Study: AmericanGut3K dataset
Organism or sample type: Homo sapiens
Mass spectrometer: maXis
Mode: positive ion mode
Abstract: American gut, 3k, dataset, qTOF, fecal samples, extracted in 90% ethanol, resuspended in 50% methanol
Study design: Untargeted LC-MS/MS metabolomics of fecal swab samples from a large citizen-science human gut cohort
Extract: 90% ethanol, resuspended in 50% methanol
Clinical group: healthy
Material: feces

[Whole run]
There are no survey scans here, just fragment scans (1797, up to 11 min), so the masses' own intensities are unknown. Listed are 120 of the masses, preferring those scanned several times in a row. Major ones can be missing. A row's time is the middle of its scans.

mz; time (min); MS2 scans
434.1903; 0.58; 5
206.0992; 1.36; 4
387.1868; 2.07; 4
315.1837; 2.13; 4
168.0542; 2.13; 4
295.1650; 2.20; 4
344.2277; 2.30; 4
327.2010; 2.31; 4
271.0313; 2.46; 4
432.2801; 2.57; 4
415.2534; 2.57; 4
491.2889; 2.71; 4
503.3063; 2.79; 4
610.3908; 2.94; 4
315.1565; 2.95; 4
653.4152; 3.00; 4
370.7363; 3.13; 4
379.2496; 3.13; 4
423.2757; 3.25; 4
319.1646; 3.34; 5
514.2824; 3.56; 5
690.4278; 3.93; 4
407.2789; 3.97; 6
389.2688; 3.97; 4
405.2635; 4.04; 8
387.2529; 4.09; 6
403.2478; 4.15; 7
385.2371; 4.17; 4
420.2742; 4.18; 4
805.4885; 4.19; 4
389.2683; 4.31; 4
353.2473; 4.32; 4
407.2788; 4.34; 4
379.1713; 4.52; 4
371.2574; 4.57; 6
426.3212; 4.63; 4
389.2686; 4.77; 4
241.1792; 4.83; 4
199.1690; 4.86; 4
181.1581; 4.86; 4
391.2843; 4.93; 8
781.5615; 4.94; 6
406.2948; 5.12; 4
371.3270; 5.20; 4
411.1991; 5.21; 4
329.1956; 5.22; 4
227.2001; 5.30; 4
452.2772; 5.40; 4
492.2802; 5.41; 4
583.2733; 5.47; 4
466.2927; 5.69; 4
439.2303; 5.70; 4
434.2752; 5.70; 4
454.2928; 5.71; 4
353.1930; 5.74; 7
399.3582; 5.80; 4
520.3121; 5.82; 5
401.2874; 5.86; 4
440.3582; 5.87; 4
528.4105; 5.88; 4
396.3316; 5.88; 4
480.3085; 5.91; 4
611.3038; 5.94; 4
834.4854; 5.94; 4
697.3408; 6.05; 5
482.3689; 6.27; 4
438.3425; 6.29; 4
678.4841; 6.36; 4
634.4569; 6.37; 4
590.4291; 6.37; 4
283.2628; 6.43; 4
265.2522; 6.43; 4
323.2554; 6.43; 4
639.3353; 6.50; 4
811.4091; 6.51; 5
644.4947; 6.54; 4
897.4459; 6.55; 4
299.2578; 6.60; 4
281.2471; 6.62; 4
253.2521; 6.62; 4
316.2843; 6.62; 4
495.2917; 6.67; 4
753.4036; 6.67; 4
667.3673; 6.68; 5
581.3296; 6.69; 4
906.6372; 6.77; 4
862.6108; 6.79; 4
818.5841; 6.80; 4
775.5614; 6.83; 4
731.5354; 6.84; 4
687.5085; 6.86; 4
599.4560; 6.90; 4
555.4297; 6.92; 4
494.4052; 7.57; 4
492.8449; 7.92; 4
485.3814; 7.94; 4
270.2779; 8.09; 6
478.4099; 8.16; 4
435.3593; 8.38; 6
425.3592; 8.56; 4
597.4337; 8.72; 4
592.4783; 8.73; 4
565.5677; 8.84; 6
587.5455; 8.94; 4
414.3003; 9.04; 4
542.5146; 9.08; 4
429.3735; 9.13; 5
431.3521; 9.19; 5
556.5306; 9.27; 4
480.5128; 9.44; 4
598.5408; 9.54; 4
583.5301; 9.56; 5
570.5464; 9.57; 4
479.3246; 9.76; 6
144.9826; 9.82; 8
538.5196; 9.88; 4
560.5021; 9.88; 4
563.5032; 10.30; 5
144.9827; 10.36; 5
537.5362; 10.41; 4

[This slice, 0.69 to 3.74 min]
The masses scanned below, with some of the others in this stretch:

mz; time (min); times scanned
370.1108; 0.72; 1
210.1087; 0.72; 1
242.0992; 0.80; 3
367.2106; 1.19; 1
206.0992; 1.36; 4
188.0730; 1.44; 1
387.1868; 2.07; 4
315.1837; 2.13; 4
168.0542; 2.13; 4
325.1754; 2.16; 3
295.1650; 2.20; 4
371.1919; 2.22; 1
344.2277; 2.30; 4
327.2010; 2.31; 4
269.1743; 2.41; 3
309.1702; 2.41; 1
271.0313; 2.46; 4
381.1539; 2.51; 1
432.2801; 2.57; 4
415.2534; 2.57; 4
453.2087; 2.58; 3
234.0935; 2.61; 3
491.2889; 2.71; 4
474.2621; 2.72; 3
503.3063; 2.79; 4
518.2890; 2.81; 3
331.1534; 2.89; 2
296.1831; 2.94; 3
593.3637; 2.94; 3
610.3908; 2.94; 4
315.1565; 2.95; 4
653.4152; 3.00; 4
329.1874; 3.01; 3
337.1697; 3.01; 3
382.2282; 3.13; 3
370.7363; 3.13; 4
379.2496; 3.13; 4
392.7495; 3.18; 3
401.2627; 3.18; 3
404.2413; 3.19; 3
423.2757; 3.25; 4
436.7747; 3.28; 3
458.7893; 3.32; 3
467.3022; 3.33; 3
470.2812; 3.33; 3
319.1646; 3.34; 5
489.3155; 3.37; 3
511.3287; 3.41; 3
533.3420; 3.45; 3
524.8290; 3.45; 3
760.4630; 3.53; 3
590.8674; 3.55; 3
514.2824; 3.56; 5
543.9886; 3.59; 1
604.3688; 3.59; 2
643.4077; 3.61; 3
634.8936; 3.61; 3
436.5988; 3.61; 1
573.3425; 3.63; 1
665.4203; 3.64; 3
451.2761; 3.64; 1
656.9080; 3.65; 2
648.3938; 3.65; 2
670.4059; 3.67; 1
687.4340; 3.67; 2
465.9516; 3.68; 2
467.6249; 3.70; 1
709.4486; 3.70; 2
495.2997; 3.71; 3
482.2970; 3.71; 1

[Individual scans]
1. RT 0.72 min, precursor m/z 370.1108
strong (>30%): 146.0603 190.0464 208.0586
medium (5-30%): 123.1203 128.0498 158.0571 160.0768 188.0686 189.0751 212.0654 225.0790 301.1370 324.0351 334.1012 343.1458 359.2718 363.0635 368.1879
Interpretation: Neutral losses: C6H10O5 to 208.0586, C6H12O6 to 190.0464. By mass alone: 128.0498 C9H6N+. Formula candidates: C14H21NNaO9+, score 0.12. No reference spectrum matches.

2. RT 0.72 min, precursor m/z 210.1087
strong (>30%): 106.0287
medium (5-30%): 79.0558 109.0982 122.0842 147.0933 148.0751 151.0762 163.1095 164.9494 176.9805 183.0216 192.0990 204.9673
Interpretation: Ion formula probably C9H17NNaO3+. This ion alone may not settle the call.

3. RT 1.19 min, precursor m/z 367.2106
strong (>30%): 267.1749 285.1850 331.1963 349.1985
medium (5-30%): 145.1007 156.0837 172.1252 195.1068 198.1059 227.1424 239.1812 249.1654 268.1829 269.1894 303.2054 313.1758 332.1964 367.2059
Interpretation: Ion formula probably C20H31O6+.

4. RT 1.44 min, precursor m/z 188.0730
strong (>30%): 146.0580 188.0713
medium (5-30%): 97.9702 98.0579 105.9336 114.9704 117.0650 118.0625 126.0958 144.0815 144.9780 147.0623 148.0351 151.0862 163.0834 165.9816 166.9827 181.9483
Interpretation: No formula scored well. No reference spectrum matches.

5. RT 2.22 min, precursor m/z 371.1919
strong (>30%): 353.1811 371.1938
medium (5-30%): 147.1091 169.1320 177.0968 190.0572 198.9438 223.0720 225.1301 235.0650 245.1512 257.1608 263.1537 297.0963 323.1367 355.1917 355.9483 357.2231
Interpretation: Neutral losses: H2O to 353.1811. No formula scored well. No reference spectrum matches.

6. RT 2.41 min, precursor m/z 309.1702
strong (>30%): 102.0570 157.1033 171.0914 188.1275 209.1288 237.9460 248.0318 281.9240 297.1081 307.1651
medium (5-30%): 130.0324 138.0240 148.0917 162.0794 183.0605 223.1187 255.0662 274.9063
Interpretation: By mass alone: 171.0914 C11H11N2+. No formula scored well. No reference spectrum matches.

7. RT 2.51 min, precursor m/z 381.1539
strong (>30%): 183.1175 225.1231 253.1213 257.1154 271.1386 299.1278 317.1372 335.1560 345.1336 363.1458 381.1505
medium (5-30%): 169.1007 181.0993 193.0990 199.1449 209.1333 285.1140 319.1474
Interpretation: Ion C19H25O8+, likely [M+H]+ of C19H24O8; structure open.

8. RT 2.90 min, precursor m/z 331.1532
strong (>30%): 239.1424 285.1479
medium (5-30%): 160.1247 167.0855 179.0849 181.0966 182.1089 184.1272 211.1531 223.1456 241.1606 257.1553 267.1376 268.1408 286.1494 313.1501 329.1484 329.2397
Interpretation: Ion C19H23O5+, likely [M+H]+ of C19H22O5; structure open. (p = 0.80).
Fragment ions:
167.0855 C13H11+ (C6H12O5 lost)
179.0849 C14H11+ (C5H12O5 lost)
182.1089 C14H14+•
239.1424 C17H19O+ (C2H4O4 lost)
267.1376 C18H19O2+ (CH2O2 + H2O lost)
285.1479 C18H21O3+ (CH2O2 lost)

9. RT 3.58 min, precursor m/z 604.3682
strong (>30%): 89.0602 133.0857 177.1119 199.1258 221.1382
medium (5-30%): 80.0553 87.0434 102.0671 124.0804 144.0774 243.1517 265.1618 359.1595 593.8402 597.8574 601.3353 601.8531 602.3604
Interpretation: Ion formula probably C30H54NO11+. A better scan would help confirm this. (p = 0.89).
Fragment ions:
87.0434 C4H7O2+
89.0602 C4H9O2+
133.0857 C6H13O3+
177.1119 C8H17O4+
221.1382 C10H21O5+

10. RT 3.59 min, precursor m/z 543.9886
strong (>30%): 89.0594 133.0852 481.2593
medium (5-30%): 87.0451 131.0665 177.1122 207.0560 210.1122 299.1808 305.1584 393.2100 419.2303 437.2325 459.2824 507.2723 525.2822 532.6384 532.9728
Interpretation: By mass alone: 89.0594 C4H9O2+. No formula scored well. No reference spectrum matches.

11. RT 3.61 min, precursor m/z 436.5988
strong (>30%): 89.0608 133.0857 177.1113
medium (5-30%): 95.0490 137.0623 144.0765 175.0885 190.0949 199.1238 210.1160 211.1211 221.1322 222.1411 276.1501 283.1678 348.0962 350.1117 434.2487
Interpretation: By mass alone: 144.0765 C5H10N3O2+, 133.0857 C6H13O3+, 95.0490 C6H7O+. No formula scored well. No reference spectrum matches.

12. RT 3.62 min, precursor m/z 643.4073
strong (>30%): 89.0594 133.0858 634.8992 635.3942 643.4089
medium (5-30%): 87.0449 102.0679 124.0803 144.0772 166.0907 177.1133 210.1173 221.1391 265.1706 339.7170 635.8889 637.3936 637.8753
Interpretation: By mass alone: 133.0858 C6H13O3+, 89.0594 C4H9O2+. No formula scored well. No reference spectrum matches.

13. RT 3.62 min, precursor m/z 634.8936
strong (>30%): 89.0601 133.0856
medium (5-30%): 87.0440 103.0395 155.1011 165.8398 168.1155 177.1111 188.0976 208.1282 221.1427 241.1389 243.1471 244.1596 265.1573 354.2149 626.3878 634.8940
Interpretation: By mass alone: 133.0856 C6H13O3+, 89.0601 C4H9O2+, 87.0440 C4H7O2+. No formula scored well. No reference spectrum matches.

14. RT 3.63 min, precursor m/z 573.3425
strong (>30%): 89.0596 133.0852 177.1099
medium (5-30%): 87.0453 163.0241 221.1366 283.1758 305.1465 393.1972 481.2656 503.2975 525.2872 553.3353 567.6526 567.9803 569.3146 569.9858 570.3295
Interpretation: Ion formula probably C33H49O8+. (p = 0.57).
Fragment ions:
163.0241 C5H7O6+
283.1758 C12H27O7+
503.2975 C29H43O7+ (C4H6O lost)

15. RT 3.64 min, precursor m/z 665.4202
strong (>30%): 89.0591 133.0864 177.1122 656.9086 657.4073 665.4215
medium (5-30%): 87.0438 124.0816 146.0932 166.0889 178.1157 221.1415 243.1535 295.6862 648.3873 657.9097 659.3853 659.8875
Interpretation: Ion formula probably C32H66KO11+. A better scan would help confirm this.

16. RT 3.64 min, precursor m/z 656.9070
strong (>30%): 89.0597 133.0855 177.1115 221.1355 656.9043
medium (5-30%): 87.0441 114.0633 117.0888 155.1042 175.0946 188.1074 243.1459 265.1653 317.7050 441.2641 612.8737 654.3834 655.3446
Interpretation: By mass alone: 133.0855 C6H13O3+, 89.0597 C4H9O2+, 87.0441 C4H7O2+. No formula scored well. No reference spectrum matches.

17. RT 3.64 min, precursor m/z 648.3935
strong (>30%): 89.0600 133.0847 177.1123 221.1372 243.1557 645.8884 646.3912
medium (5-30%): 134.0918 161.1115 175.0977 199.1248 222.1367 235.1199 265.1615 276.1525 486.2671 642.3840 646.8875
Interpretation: Ion formula probably C32H58NO12+. A better scan would help confirm this. (p = 0.83).
Fragment ions:
89.0600 C4H9O2+
133.0847 C6H13O3+
177.1123 C8H17O4+
221.1372 C10H21O5+
235.1199 C13H17NO3+•
486.2671 C24H40NO9+ (C8H18O3 lost)

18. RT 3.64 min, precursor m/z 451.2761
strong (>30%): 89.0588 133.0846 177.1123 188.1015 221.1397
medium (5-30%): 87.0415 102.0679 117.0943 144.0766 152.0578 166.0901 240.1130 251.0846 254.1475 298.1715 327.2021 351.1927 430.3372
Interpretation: By mass alone: 144.0766 C5H10N3O2+, 89.0588 C4H9O2+. No formula scored well. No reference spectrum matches.

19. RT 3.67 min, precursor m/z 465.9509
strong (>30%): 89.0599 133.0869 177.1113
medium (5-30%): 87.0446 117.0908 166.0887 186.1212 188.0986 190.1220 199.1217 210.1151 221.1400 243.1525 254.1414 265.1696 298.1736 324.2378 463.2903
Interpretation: By mass alone: 117.0908 C6H13O2+, 89.0599 C4H9O2+, 87.0446 C4H7O2+. No formula scored well. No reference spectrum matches.

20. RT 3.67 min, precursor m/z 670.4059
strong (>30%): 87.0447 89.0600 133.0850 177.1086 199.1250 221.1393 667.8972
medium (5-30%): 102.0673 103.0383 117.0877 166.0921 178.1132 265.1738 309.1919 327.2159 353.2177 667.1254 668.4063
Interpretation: By mass alone: 103.0383 C4H7O3+, 89.0600 C4H9O2+. No formula scored well. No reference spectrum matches.

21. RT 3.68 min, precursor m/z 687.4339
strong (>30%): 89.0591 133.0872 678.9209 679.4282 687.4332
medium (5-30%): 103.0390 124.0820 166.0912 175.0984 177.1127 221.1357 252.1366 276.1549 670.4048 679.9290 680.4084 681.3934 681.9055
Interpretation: Neutral losses: NH3 to 670.4048. By mass alone: 103.0390 C4H7O3+, 89.0591 C4H9O2+. No formula scored well. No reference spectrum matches.

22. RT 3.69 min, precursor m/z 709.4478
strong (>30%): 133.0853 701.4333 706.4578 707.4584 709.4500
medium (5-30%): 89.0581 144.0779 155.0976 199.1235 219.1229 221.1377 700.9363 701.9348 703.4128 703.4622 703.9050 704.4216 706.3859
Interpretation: Ion formula probably C34H65N2O13+. This ion alone may not settle the call. Some main peaks are unassigned, so the spectrum may be mixed.

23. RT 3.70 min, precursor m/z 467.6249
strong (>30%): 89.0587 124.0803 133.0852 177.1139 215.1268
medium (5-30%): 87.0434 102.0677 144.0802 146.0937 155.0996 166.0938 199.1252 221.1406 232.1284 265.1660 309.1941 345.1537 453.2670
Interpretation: By mass alone: 144.0802 C10H10N+, 87.0434 C4H7O2+. No formula scored well. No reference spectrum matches.

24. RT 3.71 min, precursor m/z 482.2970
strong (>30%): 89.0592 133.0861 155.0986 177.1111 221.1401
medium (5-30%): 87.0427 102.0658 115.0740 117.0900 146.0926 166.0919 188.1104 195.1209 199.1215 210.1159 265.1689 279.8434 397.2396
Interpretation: Ion formula probably C22H44NO10+. This spectrum alone may not be enough to confirm it. (p = 0.59).
Fragment ions:
89.0592 C4H9O2+
117.0900 C6H13O2+
133.0861 C6H13O3+
177.1111 C8H17O4+
221.1401 C13H19NO2+•

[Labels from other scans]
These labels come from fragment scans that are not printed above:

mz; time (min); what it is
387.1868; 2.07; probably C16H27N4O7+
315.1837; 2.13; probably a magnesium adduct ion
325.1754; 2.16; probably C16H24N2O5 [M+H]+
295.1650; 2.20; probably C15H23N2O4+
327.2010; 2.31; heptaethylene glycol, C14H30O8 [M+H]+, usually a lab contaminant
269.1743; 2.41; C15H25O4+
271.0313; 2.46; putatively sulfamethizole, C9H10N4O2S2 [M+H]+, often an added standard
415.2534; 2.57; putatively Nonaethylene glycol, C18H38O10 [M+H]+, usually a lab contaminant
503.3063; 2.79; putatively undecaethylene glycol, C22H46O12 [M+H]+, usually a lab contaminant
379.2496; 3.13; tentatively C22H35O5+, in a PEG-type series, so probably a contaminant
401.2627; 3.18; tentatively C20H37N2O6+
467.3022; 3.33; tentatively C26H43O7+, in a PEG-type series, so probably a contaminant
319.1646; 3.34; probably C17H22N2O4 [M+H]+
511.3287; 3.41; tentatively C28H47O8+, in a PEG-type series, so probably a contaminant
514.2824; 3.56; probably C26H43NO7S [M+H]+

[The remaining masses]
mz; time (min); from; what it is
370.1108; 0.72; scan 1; not assigned
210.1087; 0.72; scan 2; tentatively C9H17NNaO3+
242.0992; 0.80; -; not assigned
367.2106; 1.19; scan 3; tentatively C20H31O6+
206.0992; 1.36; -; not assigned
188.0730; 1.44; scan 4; not assigned
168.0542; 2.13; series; probably an ethoxylated polymer, in a series with steps of C2H4O
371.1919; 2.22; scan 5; not assigned
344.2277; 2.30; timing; probably [M+NH4]+ of the molecule that gives 327.2010 (heptaethylene glycol), usually a lab contaminant
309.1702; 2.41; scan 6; not assigned
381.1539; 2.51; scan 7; probably C19H24O8 [M+H]+
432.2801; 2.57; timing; probably [M+NH4]+ of the molecule that gives 415.2534 (putatively Nonaethylene glycol), usually a lab contaminant
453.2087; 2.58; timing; probably [M+K]+ of the molecule that gives 415.2534 (putatively Nonaethylene glycol), usually a lab contaminant
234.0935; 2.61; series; probably an ethoxylated polymer, in a series with steps of C2H4O
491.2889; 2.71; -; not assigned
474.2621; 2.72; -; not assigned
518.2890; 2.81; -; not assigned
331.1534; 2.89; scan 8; probably C19H22O5 [M+H]+
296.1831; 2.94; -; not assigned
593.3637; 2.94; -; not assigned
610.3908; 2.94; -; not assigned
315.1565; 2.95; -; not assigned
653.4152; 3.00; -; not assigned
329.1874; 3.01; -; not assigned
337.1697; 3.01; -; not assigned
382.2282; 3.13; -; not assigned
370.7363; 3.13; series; probably an ethoxylated polymer, in a series with steps of C2H4O
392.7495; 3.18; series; probably an ethoxylated polymer, in a series with steps of C2H4O
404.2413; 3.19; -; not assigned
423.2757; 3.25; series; probably an ethoxylated polymer, in a series with steps of C2H4O
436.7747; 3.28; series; probably an ethoxylated polymer, in a series with steps of C2H4O
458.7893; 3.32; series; probably an ethoxylated polymer, in a series with steps of C2H4O
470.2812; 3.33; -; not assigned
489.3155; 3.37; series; probably an ethoxylated polymer, in a series with steps of C2H4O
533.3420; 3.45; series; probably an ethoxylated polymer, in a series with steps of C2H4O
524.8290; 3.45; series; probably an ethoxylated polymer, in a series with steps of C2H4O
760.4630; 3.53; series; probably an ethoxylated polymer, in a series with steps of C2H4O
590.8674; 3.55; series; probably an ethoxylated polymer, in a series with steps of C2H4O
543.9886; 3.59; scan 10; not assigned
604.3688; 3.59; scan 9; tentatively C30H54NO11+, in a PEG-type series, so probably a contaminant
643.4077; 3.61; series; probably an ethoxylated polymer, in a series with steps of C2H4O
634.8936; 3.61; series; probably an ethoxylated polymer, in a series with steps of C2H4O
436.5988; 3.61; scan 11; not assigned
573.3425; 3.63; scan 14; tentatively C33H49O8+
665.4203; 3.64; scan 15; tentatively C32H66KO11+, in a PEG-type series, so probably a contaminant
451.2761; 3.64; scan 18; not assigned
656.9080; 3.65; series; probably an ethoxylated polymer, in a series with steps of C2H4O
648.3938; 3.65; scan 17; tentatively C32H58NO12+, in a PEG-type series, so probably a contaminant
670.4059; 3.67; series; probably an ethoxylated polymer, in a series with steps of C2H4O
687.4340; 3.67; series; probably an ethoxylated polymer, in a series with steps of C2H4O
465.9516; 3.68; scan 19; not assigned
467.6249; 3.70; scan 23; not assigned
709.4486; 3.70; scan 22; tentatively C34H65N2O13+ (the spectrum may be mixed)
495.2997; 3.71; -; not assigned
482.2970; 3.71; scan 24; tentatively C22H44NO10+

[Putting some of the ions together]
- At 2.31 min, 2 masses probably come from one molecule, heptaethylene glycol (C14H30O8), usually a lab contaminant: 327.2010 [M+H]+ and 344.2277 [M+NH4]+.
- At 2.57 min, 3 masses probably come from one molecule, putatively Nonaethylene glycol (C18H38O10), usually a lab contaminant: 415.2534 [M+H]+, 432.2801 [M+NH4]+ and 453.2087 [M+K]+.